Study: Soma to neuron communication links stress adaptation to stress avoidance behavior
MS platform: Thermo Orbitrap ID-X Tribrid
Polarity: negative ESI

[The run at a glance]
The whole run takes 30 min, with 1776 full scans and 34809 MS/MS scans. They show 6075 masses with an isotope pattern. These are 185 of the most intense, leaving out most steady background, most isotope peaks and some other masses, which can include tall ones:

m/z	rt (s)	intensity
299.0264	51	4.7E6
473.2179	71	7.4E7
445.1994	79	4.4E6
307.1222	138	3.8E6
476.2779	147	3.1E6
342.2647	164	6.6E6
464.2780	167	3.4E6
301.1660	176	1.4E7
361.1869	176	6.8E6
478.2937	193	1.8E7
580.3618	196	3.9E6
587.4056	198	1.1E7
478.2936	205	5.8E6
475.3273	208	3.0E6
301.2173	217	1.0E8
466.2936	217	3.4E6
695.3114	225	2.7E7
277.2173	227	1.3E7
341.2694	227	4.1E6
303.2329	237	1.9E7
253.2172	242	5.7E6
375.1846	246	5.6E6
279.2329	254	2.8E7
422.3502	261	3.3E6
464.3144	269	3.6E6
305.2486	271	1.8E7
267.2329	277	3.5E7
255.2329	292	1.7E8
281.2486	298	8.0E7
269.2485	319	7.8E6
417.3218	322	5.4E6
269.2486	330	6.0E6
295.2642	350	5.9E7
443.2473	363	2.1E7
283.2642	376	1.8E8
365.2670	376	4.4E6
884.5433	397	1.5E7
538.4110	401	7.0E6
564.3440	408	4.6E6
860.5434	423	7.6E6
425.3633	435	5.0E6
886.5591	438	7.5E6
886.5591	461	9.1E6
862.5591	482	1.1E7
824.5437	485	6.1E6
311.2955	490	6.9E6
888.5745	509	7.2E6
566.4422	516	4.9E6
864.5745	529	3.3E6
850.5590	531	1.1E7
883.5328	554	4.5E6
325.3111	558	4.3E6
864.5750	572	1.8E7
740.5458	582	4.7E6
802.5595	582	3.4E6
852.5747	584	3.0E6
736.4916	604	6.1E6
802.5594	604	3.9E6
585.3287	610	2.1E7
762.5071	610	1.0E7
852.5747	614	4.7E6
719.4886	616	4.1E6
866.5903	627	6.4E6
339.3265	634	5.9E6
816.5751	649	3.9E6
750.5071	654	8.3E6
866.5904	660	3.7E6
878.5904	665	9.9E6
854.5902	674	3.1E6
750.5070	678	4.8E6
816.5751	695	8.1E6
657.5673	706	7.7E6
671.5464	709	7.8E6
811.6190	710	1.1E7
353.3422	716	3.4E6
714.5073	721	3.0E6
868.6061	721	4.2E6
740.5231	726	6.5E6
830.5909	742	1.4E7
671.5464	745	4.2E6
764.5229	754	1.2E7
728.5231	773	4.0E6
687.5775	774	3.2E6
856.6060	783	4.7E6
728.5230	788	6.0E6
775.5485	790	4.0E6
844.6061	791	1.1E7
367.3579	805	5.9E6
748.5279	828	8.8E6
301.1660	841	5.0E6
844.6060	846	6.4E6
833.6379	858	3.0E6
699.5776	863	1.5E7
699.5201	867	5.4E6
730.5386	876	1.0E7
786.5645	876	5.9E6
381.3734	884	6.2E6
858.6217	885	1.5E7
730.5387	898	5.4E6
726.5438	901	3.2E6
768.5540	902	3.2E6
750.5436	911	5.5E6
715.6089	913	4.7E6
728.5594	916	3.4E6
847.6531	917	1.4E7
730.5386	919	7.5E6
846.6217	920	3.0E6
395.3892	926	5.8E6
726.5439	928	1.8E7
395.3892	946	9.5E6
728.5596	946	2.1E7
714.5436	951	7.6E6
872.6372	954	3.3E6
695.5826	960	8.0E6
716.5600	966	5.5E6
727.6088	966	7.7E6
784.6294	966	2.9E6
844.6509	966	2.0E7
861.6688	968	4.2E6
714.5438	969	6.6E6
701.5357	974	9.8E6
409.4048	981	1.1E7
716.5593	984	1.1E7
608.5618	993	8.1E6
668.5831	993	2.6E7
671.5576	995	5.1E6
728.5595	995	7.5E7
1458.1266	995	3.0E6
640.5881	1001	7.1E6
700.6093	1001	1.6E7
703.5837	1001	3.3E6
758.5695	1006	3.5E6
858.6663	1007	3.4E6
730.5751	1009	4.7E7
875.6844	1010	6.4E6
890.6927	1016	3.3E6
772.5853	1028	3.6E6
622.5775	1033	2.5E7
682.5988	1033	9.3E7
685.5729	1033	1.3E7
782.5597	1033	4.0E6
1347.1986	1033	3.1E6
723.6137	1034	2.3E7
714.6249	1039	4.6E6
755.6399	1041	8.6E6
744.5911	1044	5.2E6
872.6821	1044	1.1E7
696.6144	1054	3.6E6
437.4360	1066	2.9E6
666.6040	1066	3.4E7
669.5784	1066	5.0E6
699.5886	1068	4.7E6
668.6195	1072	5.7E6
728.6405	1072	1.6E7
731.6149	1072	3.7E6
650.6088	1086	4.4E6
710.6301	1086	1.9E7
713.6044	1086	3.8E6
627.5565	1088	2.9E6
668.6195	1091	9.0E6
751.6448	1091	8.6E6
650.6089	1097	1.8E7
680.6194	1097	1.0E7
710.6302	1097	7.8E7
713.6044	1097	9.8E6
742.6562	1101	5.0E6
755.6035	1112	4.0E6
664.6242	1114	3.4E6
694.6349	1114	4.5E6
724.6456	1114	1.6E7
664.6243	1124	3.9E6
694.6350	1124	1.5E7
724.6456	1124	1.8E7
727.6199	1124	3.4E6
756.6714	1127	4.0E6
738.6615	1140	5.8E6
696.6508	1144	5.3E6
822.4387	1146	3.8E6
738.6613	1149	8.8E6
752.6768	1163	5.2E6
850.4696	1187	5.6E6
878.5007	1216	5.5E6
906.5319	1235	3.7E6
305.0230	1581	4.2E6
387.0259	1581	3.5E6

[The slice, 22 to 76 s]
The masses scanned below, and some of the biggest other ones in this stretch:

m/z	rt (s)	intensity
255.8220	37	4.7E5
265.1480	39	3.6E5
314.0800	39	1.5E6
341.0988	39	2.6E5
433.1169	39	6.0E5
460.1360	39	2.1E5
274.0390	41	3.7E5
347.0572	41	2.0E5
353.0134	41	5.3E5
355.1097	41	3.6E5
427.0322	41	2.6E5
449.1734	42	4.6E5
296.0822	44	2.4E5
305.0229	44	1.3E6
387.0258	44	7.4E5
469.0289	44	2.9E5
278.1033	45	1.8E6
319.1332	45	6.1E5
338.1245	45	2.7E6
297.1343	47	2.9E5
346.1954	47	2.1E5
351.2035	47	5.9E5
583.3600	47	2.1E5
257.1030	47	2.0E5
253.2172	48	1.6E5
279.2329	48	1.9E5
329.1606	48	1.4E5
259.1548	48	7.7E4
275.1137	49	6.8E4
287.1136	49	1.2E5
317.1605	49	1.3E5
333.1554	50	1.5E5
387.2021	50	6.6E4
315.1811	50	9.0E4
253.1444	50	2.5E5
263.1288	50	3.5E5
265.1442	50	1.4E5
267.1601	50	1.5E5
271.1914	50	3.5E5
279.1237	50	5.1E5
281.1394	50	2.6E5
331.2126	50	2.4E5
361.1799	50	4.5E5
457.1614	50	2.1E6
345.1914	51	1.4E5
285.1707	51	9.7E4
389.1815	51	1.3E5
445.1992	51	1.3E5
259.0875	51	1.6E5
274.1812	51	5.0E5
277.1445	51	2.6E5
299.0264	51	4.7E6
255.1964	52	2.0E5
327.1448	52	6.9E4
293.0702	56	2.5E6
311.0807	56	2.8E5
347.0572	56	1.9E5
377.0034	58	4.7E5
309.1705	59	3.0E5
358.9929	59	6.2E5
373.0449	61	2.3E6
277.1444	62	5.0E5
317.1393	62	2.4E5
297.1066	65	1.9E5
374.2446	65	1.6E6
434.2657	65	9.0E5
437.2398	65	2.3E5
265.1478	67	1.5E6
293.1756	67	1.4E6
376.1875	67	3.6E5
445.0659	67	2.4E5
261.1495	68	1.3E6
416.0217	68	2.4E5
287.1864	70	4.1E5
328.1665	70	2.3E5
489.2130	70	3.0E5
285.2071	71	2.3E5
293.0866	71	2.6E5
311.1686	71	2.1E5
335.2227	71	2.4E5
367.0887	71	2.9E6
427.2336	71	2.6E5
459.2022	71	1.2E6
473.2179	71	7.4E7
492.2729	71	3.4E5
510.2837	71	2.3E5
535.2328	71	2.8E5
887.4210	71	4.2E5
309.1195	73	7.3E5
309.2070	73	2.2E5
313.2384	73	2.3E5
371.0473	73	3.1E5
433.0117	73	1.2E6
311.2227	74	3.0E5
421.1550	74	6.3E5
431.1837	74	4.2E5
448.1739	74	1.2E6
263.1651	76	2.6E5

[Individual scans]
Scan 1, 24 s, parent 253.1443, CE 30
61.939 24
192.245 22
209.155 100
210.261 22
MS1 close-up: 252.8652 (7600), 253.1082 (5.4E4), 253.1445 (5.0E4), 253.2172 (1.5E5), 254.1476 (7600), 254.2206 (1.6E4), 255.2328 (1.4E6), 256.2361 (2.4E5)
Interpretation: The ion is C14H21O4-.
Peak formulas, by exact mass:
  209.155: C13H21O2- loss of CO2

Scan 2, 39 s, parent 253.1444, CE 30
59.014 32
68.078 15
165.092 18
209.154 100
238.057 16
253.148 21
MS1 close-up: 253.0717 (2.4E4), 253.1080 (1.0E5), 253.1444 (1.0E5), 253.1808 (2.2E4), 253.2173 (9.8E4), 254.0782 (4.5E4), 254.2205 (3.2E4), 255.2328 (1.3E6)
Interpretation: The ion is C14H21O4-.
Peak formulas, by exact mass:
  59.014: C2H3O2-
  165.092: C10H13O2- loss of C4H8O2
  209.154: C13H21O2- loss of CO2

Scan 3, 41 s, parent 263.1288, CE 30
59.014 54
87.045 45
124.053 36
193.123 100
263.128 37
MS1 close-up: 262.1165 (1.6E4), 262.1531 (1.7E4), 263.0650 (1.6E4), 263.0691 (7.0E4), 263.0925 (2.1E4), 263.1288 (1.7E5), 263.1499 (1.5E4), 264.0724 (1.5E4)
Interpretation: The ion is C15H19O4-.
Peak formulas, by exact mass:
  59.014: C2H3O2-
  87.045: C4H7O2-
  124.053: C7H8O2-•
  193.123: C12H17O2- loss of C3H2O2
  263.128: precursor

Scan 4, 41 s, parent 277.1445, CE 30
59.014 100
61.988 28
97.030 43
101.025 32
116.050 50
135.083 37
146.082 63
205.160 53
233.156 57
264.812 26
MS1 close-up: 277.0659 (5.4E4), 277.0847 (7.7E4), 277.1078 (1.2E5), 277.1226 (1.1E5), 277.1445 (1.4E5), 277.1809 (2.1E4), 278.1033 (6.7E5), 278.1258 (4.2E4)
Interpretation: The ion is C16H21O4-.
Peak formulas, by exact mass:
  59.014: C2H3O2-
  97.030: C5H5O2-
  101.025: C4H5O3-
  205.160: C14H21O- loss of C2O3
  233.156: C15H21O2- loss of CO2

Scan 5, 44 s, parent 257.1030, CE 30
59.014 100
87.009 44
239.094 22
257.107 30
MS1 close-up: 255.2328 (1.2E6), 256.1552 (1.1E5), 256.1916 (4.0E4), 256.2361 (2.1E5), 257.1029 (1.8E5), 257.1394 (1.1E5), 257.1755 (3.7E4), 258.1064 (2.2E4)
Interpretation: Likely formula C12H18O6 ([M-H]-, ion C12H17O6-). The spectrum may be mixed.
Peak formulas, by exact mass:
  59.014: C2H3O2-
  87.009: C3H3O3-

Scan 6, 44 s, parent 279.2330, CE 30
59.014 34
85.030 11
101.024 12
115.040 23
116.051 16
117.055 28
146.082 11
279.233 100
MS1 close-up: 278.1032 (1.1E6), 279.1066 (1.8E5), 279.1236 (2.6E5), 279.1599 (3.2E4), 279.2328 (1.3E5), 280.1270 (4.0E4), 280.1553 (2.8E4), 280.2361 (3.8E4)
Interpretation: The ion is C18H31O2-. A better scan would help confirm this. The spectrum may be mixed.

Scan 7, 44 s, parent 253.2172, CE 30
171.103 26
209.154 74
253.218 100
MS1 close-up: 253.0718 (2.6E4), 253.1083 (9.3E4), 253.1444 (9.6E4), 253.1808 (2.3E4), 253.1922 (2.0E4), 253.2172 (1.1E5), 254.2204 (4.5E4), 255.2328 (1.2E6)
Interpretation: Likely the lipid FA 16:1 (C16H30O2, [M-H]-). The spectrum may be mixed.
Peak formulas, by exact mass:
  209.154: C13H21O2- loss of C3H8
  253.218: precursor

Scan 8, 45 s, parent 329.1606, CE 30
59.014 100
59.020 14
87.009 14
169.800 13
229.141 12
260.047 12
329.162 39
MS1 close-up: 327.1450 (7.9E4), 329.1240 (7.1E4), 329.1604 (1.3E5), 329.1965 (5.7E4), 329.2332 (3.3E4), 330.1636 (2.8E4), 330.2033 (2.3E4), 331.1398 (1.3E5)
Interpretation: Best ion formula, uncertain: C16H25O7-. A better scan would help confirm this. The spectrum may be mixed.
Peak formulas, by exact mass:
  59.014: C2H3O2-
  87.009: C3H3O3-
  329.162: precursor

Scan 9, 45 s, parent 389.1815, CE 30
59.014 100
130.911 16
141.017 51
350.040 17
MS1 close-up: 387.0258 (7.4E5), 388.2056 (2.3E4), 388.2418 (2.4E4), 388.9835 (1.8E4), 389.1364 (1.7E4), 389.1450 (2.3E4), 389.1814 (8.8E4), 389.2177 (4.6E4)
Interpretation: Best ion formula, uncertain: C18H29O9-. The spectrum may be mixed.
Peak formulas, by exact mass:
  59.014: C2H3O2-

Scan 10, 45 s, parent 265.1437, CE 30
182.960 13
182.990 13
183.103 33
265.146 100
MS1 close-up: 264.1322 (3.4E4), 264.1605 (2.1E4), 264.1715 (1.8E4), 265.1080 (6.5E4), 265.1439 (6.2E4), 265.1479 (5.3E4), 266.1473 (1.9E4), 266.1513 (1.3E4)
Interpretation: Best ion formula, uncertain: C15H21O4-. A better scan would help confirm this. The spectrum may be mixed.
Peak formulas, by exact mass:
  183.103: C10H15O3- loss of C5H6O
  265.146: precursor
Ranked candidates for C15H22O4 [M-H]-:
  0.07 C=C1C(=O)OC2C1CCC(C)C1CC(O)C(O)C12C
  0.03 C=C1CC2OC(=O)C(C)C2C(O)C=C(C)CCC1O
  0.90 not listed

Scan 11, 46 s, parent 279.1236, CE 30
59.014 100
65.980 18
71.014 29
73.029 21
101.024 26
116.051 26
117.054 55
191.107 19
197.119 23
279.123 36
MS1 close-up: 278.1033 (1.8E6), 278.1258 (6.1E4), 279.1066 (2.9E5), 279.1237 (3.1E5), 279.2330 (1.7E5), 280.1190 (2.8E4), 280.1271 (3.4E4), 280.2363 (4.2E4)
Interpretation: The ion is C15H19O5-. A better scan would help confirm this. The spectrum may be mixed.
Peak formulas, by exact mass:
  59.014: C2H3O2-
  71.014: C3H3O2-
  73.029: C3H5O2-
  101.024: C4H5O3-
  191.107: C12H15O2- loss of C3H4O3
  197.119: C11H17O3- loss of C4H2O2
  279.123: precursor

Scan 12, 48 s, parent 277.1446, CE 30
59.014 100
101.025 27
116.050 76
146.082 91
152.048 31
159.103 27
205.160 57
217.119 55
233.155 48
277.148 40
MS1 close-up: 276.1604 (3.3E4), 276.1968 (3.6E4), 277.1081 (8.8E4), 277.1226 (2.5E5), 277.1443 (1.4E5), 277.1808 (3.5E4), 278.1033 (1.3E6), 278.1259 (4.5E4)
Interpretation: The ion is C16H21O4-.
Peak formulas, by exact mass:
  59.014: C2H3O2-
  101.025: C4H5O3-
  152.048: C8H8O3-•
  159.103: C8H15O3-
  205.160: C14H21O- loss of C2O3
  233.155: C15H21O2- loss of CO2
Ranked candidates for C15H20O2 [M+HCOO]-:
  0.07 C=C1C(=O)OC2CC3(C)CCCC(=C)C3CC12
  0.04 Frullanolide, C=C1C(=O)OC2C3=C(C)CCCC3(C)CCC12
  0.89 not listed

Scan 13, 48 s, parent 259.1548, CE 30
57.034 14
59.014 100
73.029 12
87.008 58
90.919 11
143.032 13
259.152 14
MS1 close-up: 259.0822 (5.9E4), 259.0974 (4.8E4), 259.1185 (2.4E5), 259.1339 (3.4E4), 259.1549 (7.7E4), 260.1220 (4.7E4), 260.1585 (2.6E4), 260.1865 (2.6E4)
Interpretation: The ion is C13H23O5-.
Peak formulas, by exact mass:
  57.034: C3H5O-
  59.014: C2H3O2-
  73.029: C3H5O2-
  87.008: C3H3O3-

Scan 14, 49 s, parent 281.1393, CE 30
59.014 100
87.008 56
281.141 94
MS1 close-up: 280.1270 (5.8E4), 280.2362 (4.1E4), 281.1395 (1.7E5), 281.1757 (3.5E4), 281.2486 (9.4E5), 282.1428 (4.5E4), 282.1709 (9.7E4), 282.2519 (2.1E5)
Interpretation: The ion is C15H21O5-. Another ion of the same compound would help confirm this.
Peak formulas, by exact mass:
  59.014: C2H3O2-
  87.008: C3H3O3-
  281.141: precursor

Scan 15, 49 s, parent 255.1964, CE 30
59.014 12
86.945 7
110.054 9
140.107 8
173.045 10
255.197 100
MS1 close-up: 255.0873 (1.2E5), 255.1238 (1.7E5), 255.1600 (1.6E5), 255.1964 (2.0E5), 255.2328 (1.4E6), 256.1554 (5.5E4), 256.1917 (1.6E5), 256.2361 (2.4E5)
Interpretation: Best ion formula, uncertain: C15H27O3-. The spectrum may be mixed.

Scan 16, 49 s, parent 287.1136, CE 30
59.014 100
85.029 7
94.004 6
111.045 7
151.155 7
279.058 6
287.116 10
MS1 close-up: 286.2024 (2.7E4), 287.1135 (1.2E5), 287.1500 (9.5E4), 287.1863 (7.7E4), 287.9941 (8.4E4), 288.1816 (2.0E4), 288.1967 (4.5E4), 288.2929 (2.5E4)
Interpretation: Best ion formula, uncertain: C13H19O7-. The spectrum may be mixed.
Peak formulas, by exact mass:
  59.014: C2H3O2-
  85.029: C4H5O2-
  111.045: C6H7O2-
  287.116: precursor

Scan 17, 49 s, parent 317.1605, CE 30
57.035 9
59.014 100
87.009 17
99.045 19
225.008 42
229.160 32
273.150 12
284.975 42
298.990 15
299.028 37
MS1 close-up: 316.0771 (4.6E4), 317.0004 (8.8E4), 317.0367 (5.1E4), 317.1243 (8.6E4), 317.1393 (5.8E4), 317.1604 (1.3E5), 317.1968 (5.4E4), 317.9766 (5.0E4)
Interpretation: The ion is C15H25O7-. A better scan would help confirm this. Some main peaks are unassigned, so the spectrum may be mixed. The spectrum may be mixed.

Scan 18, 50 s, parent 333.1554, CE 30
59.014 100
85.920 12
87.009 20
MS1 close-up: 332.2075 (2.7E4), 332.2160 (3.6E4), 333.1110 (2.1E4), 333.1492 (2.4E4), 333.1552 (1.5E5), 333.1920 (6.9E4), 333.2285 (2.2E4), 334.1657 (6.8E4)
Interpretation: The ion is C15H25O8-. A better scan would help confirm this. The spectrum may be mixed.
Peak formulas, by exact mass:
  59.014: C2H3O2-
  87.009: C3H3O3-

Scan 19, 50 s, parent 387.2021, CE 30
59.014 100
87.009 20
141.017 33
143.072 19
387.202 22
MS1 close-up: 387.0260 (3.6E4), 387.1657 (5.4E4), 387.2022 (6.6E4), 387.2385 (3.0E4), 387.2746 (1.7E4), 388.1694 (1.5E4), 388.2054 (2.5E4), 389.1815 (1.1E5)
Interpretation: Best ion formula, uncertain: C19H31O8-. The spectrum may be mixed.
Peak formulas, by exact mass:
  59.014: C2H3O2-
  87.009: C3H3O3-
  143.072: C7H11O3-
  387.202: precursor

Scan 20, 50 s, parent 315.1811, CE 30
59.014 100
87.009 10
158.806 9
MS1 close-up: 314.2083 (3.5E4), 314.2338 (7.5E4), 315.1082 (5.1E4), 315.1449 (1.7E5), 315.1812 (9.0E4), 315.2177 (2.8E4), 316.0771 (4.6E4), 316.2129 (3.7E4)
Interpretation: The ion is C16H27O6-.
Peak formulas, by exact mass:
  59.014: C2H3O2-
  87.009: C3H3O3-

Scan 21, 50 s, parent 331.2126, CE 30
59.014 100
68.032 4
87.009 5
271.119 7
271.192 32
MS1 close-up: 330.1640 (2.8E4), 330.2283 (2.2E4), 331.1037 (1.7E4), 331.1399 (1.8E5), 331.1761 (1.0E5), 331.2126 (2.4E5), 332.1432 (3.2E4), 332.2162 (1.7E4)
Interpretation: The ion is C17H31O6-.
Peak formulas, by exact mass:
  59.014: C2H3O2-
  87.009: C3H3O3-
  271.192: C15H27O4- loss of C2H4O2

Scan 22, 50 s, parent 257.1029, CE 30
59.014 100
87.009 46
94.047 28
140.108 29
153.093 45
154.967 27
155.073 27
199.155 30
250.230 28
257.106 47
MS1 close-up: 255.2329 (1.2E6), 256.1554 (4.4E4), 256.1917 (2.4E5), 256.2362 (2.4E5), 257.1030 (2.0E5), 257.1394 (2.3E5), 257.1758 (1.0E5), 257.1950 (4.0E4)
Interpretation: Best ion formula, uncertain: C12H17O6-. The spectrum may be mixed.

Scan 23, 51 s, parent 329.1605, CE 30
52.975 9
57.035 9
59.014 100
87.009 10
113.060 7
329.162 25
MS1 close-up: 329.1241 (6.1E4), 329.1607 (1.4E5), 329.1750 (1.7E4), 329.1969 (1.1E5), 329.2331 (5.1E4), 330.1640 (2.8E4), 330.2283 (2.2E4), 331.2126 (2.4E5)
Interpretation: Best ion formula, uncertain: C16H25O7-. A better scan would help confirm this. The spectrum may be mixed.
Peak formulas, by exact mass:
  57.035: C3H5O-
  59.014: C2H3O2-
  87.009: C3H3O3-
  113.060: C6H9O2-
  329.162: precursor

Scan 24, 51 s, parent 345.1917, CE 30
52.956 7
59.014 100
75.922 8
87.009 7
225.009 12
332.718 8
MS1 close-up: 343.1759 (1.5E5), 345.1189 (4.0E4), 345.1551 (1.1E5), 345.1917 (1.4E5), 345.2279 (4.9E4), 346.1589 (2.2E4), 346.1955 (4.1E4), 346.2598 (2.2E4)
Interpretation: The ion is C17H29O7-. A better scan would help confirm this. The spectrum may be mixed.
Peak formulas, by exact mass:
  59.014: C2H3O2-
  87.009: C3H3O3-

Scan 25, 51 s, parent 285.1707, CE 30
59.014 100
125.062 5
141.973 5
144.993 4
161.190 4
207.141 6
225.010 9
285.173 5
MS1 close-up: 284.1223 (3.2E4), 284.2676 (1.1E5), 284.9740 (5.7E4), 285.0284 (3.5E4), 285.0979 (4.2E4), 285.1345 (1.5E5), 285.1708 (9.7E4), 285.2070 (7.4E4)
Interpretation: The ion is C15H25O5-. A better scan would help confirm this. The spectrum may be mixed.
Peak formulas, by exact mass:
  59.014: C2H3O2-
  285.173: precursor

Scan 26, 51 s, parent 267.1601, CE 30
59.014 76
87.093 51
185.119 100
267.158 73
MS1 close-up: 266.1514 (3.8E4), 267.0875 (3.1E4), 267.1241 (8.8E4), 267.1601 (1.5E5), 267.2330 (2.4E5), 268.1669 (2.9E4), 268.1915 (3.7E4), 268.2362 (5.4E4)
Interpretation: The ion is C15H23O4-. A better scan would help confirm this. The spectrum may be mixed.

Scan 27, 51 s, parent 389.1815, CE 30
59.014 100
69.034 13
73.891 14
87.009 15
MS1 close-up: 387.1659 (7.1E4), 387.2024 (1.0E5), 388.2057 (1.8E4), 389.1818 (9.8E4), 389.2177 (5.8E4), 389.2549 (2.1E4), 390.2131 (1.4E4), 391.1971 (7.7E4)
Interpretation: Best ion formula, uncertain: C18H29O9-.
Peak formulas, by exact mass:
  59.014: C2H3O2-
  69.034: C4H5O-
  87.009: C3H3O3-

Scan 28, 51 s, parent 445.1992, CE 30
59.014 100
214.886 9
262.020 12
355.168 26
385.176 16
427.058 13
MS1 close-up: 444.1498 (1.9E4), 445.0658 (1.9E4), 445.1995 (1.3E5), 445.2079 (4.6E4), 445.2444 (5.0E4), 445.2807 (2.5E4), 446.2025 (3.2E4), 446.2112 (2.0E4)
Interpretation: Ranked ion formulas (unconfirmed): C21H34O8P-, score 0.73. Top candidate: [M-H]- of C21H35O8P. Under C21H34O8P-: fragment formulas: 355.168 C18H28O5P-, 59.014 C2H3O2-. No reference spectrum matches. The spectrum may be mixed.

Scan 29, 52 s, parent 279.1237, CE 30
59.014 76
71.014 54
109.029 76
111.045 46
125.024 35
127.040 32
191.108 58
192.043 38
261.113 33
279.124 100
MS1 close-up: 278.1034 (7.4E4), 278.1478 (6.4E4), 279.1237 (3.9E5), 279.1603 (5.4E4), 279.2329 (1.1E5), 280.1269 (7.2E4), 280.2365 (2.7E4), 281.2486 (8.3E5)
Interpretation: The ion is C15H19O5-.
Peak formulas, by exact mass:
  59.014: C2H3O2-
  71.014: C3H3O2-
  109.029: C6H5O2-
  111.045: C6H7O2-
  125.024: C6H5O3-
  127.040: C6H7O3-
  191.108: C12H15O2- loss of C3H4O3
  192.043: C10H8O4-•
  261.113: C15H17O4- loss of H2O
  279.124: precursor

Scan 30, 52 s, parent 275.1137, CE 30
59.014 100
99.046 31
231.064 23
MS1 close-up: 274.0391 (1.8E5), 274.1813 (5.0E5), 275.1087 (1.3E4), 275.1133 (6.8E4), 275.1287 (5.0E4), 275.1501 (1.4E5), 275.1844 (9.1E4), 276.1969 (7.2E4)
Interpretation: Best ion formula, uncertain: C12H19O7-. The spectrum may be mixed.
Peak formulas, by exact mass:
  59.014: C2H3O2-
  99.046: C5H7O2-

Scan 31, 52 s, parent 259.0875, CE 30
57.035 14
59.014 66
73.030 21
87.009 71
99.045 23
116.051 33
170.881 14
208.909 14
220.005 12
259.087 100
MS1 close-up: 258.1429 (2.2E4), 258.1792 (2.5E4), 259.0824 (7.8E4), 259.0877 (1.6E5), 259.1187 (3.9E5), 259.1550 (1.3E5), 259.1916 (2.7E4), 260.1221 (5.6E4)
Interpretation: No confident formula. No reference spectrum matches. The spectrum may be mixed.

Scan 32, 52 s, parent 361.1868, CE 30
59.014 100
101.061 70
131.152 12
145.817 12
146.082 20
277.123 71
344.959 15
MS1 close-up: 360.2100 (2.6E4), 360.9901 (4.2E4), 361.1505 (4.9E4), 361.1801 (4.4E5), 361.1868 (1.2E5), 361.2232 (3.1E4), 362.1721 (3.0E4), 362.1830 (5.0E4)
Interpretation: Best ion formula, uncertain: C17H29O8-. A better scan would help confirm this. The spectrum may be mixed.
Peak formulas, by exact mass:
  59.014: C2H3O2-
  101.061: C5H9O2-

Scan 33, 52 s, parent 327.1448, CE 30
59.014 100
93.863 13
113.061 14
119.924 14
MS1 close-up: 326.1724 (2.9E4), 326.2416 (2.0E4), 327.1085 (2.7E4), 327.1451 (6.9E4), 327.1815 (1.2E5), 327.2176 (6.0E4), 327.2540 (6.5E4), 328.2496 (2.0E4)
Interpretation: The ion is C16H23O7-.
Peak formulas, by exact mass:
  59.014: C2H3O2-
  113.061: C6H9O2-

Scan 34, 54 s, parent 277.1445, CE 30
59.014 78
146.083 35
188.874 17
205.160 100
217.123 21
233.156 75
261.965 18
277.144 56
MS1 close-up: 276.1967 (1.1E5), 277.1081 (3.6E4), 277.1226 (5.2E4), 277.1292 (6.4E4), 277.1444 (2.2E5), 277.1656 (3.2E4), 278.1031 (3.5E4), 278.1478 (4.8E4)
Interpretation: The ion is C16H21O4-.
Peak formulas, by exact mass:
  59.014: C2H3O2-
  205.160: C14H21O- loss of C2O3
  217.123: C14H17O2- loss of C2H4O2
  277.144: precursor

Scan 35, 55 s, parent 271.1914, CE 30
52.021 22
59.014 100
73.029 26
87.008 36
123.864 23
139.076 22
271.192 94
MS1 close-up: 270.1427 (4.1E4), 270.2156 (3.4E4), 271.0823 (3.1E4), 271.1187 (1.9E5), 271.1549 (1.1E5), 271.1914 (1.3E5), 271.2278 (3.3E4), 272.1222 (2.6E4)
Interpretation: The ion is C15H27O4-.
Peak formulas, by exact mass:
  59.014: C2H3O2-
  73.029: C3H5O2-
  87.008: C3H3O3-
  139.076: C8H11O2-
  271.192: precursor

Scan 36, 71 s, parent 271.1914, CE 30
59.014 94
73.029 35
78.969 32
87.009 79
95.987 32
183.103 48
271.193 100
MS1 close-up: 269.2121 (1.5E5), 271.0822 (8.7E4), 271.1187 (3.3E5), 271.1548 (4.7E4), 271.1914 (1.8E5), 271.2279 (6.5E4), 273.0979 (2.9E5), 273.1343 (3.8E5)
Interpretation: The ion is C15H27O4-.
Peak formulas, by exact mass:
  59.014: C2H3O2-
  73.029: C3H5O2-
  87.009: C3H3O3-
  183.103: C10H15O3- loss of C5H12O
  271.193: precursor

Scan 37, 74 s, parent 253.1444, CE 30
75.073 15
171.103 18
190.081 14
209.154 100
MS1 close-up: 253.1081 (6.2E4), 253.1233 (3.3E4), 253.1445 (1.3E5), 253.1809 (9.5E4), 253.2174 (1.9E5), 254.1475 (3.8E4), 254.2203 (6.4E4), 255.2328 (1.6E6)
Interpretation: Best ion formula, uncertain: C14H21O4-. The spectrum may be mixed.
Peak formulas, by exact mass:
  171.103: C9H15O3- loss of C5H6O
  209.154: C13H21O2- loss of CO2

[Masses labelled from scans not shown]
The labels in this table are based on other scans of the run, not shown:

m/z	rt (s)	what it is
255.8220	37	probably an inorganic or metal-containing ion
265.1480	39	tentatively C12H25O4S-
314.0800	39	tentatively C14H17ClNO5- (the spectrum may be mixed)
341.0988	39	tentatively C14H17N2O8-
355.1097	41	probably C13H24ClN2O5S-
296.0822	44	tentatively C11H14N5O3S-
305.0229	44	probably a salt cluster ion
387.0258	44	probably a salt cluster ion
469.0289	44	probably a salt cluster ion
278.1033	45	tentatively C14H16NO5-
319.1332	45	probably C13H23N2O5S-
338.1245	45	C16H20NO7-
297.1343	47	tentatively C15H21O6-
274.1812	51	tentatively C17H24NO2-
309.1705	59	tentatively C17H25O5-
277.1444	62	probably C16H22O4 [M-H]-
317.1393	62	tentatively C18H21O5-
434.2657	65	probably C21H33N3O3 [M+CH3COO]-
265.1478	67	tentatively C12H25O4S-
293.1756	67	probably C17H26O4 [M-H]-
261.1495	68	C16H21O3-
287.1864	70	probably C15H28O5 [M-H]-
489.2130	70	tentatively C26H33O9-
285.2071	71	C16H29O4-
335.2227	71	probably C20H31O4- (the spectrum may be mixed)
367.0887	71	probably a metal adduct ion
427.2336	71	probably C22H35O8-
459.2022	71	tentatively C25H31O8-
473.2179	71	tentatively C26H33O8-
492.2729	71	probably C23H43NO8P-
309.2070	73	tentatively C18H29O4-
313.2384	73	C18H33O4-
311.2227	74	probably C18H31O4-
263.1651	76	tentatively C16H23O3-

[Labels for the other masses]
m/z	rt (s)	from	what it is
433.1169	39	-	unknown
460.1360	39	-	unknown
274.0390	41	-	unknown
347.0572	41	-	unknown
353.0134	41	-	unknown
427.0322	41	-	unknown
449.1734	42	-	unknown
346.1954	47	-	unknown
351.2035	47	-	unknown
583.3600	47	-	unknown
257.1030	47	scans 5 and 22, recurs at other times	probably C12H18O6 [M-H]- (the spectrum may be mixed) (perhaps background, or a peak's tail)
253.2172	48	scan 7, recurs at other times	likely FA 16:1, C16H30O2 [M-H]- (the spectrum may be mixed) (perhaps background, or a peak's tail)
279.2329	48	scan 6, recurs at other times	probably C18H31O2- (the spectrum may be mixed) (perhaps background, or a peak's tail)
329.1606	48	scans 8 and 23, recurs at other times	tentatively C16H25O7- (the spectrum may be mixed) (perhaps background, or a peak's tail)
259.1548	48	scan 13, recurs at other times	C13H23O5- (perhaps background, or a peak's tail)
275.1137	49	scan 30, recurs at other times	tentatively C12H19O7- (the spectrum may be mixed) (perhaps background, or a peak's tail)
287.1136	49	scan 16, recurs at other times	tentatively C13H19O7- (the spectrum may be mixed) (perhaps background, or a peak's tail)
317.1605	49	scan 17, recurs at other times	probably C15H25O7- (the spectrum may be mixed) (perhaps background, or a peak's tail)
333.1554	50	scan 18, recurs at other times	probably C15H25O8- (the spectrum may be mixed) (perhaps background, or a peak's tail)
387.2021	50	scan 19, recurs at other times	tentatively C19H31O8- (the spectrum may be mixed) (perhaps background, or a peak's tail)
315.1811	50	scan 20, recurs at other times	C16H27O6- (perhaps background, or a peak's tail)
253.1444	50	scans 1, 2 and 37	C14H21O4-
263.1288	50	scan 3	C15H19O4-
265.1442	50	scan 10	tentatively C15H21O4- (the spectrum may be mixed)
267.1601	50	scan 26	probably C15H23O4- (the spectrum may be mixed)
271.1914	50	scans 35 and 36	C15H27O4-
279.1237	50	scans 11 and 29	probably C15H19O5- (the spectrum may be mixed)
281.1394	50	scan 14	probably C15H21O5-
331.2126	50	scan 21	C17H31O6-
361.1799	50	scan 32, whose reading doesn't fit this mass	unknown
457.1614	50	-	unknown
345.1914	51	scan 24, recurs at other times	probably C17H29O7- (the spectrum may be mixed) (perhaps background, or a peak's tail)
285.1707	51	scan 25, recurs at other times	probably C15H25O5- (the spectrum may be mixed) (perhaps background, or a peak's tail)
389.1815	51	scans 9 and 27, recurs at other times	tentatively C18H29O9- (the spectrum may be mixed) (perhaps background, or a peak's tail)
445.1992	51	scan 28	unknown
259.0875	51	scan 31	unknown
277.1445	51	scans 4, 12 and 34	C16H21O4-
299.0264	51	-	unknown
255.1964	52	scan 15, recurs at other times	tentatively C15H27O3- (the spectrum may be mixed) (perhaps background, or a peak's tail)
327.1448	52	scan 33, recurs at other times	C16H23O7- (perhaps background, or a peak's tail)
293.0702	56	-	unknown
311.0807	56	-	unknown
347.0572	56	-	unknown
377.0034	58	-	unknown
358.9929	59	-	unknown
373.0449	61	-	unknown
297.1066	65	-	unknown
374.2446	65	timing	probably [M-H]- of the molecule that gives 434.2657 (C21H33N3O3)
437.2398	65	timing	probably [M+NO3]- of the molecule that gives 434.2657 (C21H33N3O3)
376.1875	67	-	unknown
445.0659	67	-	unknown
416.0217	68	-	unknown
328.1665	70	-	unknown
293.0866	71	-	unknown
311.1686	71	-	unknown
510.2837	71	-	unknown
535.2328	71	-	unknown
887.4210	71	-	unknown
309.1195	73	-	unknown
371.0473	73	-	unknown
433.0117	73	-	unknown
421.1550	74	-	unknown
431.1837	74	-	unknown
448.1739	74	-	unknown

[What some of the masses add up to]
- At 65 s, 3 masses probably come from one molecule, C21H33N3O3: 434.2657 [M+CH3COO]-, 374.2446 [M-H]- and 437.2398 [M+NO3]-.